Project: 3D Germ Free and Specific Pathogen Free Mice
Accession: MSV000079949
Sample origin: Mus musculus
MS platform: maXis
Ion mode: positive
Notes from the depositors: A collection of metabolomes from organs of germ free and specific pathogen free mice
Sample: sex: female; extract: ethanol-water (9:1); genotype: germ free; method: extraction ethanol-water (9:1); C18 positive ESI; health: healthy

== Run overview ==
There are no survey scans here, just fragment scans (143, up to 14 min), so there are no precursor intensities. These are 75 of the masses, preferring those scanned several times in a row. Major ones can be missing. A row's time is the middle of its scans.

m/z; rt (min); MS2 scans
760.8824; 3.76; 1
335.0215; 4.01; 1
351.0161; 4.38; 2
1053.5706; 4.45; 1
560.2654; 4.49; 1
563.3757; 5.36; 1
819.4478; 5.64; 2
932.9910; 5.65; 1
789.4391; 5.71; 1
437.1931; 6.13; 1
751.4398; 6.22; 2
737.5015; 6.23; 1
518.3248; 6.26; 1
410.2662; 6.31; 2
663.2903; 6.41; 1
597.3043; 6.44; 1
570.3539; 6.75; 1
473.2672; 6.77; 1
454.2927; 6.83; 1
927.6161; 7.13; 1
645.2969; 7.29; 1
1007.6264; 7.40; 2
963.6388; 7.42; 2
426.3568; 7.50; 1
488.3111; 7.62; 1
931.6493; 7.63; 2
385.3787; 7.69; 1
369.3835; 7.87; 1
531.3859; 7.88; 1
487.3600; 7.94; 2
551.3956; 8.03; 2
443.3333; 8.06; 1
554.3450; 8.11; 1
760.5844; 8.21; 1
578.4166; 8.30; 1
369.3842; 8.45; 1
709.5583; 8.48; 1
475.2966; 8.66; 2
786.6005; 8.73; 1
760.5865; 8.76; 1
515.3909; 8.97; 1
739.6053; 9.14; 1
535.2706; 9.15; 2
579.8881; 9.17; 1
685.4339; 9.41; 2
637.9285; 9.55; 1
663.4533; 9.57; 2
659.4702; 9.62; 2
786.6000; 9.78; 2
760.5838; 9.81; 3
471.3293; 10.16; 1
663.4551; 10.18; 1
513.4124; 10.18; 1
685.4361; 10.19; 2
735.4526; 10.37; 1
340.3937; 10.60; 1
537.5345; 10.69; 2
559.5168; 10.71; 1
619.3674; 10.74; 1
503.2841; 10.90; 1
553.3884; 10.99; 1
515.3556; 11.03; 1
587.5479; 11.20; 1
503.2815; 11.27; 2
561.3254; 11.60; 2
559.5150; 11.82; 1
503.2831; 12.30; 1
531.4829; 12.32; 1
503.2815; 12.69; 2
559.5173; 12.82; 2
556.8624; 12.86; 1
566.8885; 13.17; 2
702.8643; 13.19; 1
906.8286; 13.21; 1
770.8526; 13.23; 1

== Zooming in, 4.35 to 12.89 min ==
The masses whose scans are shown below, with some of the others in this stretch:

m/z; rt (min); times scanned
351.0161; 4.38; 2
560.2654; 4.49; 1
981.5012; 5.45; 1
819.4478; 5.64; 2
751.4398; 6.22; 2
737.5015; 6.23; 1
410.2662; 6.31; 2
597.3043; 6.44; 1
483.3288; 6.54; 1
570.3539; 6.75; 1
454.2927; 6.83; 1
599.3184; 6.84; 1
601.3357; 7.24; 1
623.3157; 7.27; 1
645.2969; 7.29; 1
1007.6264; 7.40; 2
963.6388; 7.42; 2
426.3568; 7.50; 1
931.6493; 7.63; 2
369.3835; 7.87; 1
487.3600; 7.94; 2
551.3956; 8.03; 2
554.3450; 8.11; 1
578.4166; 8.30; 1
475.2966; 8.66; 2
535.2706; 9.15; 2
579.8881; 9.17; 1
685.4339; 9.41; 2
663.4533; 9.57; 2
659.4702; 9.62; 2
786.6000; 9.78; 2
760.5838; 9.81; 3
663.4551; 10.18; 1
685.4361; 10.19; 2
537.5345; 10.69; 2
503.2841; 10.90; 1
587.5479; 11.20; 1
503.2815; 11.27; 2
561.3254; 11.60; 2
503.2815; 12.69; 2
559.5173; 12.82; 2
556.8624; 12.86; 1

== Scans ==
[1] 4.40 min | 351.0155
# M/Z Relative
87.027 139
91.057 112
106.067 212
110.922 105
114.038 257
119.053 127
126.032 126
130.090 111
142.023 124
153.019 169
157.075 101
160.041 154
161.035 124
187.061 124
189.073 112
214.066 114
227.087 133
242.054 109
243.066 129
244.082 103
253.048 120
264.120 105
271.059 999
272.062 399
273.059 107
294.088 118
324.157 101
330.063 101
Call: Best ion formula, uncertain: C15H11O8S+. This scan alone may not settle the call. Some main peaks are unassigned, so the spectrum may be mixed.

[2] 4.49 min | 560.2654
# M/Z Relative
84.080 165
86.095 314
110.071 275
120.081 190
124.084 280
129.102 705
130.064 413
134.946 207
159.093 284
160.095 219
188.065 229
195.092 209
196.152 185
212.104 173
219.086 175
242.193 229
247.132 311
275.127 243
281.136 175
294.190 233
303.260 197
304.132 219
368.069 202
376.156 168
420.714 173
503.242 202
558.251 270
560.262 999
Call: By mass alone: 120.081 C8H10N+, 84.080 C5H10N+. Possible markers: 120.081 (phenylalanine immonium), 84.080 (lysine or pipecolate immonium). Formula: undetermined. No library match.

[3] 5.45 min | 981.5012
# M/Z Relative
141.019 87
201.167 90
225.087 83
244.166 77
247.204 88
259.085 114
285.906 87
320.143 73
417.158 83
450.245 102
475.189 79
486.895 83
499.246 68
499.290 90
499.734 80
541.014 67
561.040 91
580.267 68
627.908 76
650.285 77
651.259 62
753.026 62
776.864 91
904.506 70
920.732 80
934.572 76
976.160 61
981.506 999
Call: Best ion formula, uncertain: C48H78NaO19+.

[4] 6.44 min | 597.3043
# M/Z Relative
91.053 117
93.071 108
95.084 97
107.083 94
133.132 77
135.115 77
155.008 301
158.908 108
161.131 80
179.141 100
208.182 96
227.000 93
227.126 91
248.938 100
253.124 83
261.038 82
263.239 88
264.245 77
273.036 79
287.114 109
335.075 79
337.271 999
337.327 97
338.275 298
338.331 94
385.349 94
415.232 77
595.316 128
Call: Best ion formula, uncertain: C27H50O12P+. This scan alone may not settle the call.

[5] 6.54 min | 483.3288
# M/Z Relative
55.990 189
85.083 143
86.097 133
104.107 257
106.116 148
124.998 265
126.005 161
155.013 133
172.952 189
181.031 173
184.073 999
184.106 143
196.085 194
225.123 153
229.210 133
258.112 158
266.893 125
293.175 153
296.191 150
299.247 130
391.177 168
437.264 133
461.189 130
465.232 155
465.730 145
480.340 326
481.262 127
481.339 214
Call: By mass alone: 104.107 C5H14NO+, 86.097 C5H12N+. Possible markers: 104.107 (choline). Formula: undetermined. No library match.

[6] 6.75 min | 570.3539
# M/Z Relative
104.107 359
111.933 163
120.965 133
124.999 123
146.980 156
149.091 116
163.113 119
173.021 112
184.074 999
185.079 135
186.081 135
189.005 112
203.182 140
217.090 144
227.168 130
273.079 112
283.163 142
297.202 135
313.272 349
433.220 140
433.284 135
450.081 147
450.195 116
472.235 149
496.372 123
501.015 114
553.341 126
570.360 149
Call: A weak lead: LPC 22:5, C30H52NO7P, [M+H]+.

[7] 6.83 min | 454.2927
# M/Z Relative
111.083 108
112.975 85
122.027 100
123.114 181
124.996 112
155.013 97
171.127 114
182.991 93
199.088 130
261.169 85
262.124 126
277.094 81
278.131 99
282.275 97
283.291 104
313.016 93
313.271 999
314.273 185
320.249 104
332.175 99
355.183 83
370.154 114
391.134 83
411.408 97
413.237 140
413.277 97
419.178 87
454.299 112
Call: Ion formula C21H45NO7P+; adduct and structure open.

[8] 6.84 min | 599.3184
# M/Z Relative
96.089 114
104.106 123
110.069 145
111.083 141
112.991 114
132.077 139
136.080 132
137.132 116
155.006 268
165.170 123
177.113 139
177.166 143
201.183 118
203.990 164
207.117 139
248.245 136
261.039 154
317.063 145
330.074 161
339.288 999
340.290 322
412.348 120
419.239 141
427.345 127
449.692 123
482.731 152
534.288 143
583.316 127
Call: Best ion formula, uncertain: C27H52O12P+. This scan alone may not settle the call.

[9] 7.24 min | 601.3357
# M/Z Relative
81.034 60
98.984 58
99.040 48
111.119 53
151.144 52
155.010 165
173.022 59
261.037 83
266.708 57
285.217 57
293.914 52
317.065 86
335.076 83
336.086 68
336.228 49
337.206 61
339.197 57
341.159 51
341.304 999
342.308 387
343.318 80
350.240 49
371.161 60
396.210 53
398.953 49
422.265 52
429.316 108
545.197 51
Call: A weak lead: LPI 18:0, C27H53O12P, [M+H]+. This scan alone may not settle the call.
Annotated peaks:
- 341.304 = C21H41O3+
- 335.076 = C9H20O11P+
- 261.037 = C6H14O9P+
- 173.022 = C3H10O6P+
- 155.010 = C3H8O5P+
- 98.984 = H4O4P+
- 81.034 = C5H5O+

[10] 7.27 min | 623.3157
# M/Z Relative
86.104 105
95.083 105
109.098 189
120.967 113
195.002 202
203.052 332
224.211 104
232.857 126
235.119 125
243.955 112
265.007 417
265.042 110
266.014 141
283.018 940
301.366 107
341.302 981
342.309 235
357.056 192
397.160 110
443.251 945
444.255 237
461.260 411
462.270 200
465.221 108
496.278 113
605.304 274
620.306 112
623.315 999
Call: Appears at about the same time as scan 9, and the two masses fit one molecule, C27H53O12P, as [M+H]+ there and [M+Na]+ here. So this ion is probably C27H53NaO12P+.
Annotated peaks:
- 623.315 = C27H53NaO12P+ (precursor)
- 605.304 = C27H51NaO11P+
- 465.221 = C19H39NaO9P+
- 357.056 = C9H19NaO11P+
- 283.018 = C6H13NaO9P+
- 265.007 = C6H11NaO8P+
- 235.119 = C10H19O6+
- 203.052 = C6H12NaO6+
- 195.002 = C3H9NaO6P+

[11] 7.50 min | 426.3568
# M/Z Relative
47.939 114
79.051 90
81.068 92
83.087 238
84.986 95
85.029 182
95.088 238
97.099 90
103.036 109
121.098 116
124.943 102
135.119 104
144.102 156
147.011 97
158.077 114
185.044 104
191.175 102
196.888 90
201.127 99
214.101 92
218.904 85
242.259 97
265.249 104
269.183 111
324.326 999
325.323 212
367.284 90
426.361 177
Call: Best ion formula, uncertain: C25H48NO4+.

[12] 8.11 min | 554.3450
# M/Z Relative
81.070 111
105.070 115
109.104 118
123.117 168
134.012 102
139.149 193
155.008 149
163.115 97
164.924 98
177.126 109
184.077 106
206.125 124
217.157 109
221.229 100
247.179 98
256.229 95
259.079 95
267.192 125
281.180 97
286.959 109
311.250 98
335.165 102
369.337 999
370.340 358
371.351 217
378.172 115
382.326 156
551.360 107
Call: Best ion formula, uncertain: C26H53NO9P+. This scan alone may not settle the call.
Annotated peaks:
- 371.351 = C23H47O3+
- 369.337 = C23H45O3+
- 139.149 = C10H19+
- 123.117 = C9H15+
- 105.070 = C8H9+
- 81.070 = C6H9+

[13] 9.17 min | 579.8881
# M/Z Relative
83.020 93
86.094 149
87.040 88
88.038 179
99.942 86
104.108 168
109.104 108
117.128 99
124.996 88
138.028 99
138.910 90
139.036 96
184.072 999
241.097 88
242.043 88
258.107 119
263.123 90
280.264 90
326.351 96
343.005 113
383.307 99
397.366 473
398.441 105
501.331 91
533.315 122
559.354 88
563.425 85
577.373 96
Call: By mass alone: 117.128 C7H17O+, 104.108 C5H14NO+. Possible markers: 104.108 (choline). Formula: undetermined. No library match.

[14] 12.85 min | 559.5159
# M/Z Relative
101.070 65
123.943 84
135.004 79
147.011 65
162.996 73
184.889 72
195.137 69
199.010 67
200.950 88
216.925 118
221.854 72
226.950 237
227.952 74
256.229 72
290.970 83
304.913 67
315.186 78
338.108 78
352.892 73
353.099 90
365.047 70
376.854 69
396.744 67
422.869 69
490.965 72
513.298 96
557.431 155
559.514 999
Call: By mass alone: 101.070 C4H9N2O+. Formula: undetermined. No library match.

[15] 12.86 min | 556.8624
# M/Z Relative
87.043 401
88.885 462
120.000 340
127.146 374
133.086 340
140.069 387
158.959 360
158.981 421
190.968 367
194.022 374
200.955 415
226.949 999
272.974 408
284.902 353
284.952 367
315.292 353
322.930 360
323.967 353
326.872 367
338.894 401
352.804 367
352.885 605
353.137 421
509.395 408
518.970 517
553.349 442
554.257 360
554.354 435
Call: Reads as inorganic or metal-containing ion.

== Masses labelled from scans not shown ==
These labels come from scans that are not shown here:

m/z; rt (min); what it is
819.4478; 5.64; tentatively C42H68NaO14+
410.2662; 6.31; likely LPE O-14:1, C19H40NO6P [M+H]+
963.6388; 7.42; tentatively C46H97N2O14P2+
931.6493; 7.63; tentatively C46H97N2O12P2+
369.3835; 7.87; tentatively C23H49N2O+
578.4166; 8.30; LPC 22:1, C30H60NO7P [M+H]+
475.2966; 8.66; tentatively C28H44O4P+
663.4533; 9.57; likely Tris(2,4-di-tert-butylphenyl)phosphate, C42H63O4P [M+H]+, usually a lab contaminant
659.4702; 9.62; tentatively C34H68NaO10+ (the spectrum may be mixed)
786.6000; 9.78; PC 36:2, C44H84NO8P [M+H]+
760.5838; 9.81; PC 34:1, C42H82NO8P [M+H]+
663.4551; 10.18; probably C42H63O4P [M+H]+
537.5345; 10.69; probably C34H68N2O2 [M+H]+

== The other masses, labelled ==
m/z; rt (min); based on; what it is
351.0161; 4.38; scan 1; tentatively C15H11O8S+ (the spectrum may be mixed)
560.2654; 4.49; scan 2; unknown
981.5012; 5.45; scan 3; tentatively C48H78NaO19+
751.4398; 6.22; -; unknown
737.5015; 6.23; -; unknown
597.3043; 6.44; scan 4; tentatively C27H50O12P+
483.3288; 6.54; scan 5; unknown
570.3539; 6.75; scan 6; tentatively LPC 22:5, C30H52NO7P [M+H]+
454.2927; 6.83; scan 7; probably C21H45NO7P+
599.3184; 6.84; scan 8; tentatively C27H52O12P+
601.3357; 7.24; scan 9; tentatively LPI 18:0, C27H53O12P [M+H]+
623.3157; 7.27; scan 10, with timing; probably [M+Na]+ of the molecule that gives 601.3357 (tentatively LPI 18:0)
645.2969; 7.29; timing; probably [M+2Na-H]+ of the molecule that gives 601.3357 (tentatively LPI 18:0)
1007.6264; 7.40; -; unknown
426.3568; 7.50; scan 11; tentatively C25H48NO4+
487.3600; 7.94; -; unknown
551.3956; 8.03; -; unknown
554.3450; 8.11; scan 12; tentatively C26H53NO9P+
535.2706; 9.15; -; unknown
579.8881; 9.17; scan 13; unknown
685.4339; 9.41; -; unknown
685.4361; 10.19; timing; probably [M+Na]+ of the molecule that gives 663.4551 (C42H63O4P)
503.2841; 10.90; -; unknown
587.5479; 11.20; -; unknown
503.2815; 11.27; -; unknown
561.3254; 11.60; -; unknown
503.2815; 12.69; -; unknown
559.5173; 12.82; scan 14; unknown
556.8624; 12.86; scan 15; probably an inorganic or metal-containing ion

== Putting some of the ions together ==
- At 7.24 min, 3 masses probably come from one molecule, tentatively LPI 18:0 (C27H53O12P): 601.3357 [M+H]+, 623.3157 [M+Na]+ and 645.2969 [M+2Na-H]+.
- At 10.18 min, 2 masses probably come from one molecule, C42H63O4P: 663.4551 [M+H]+ and 685.4361 [M+Na]+.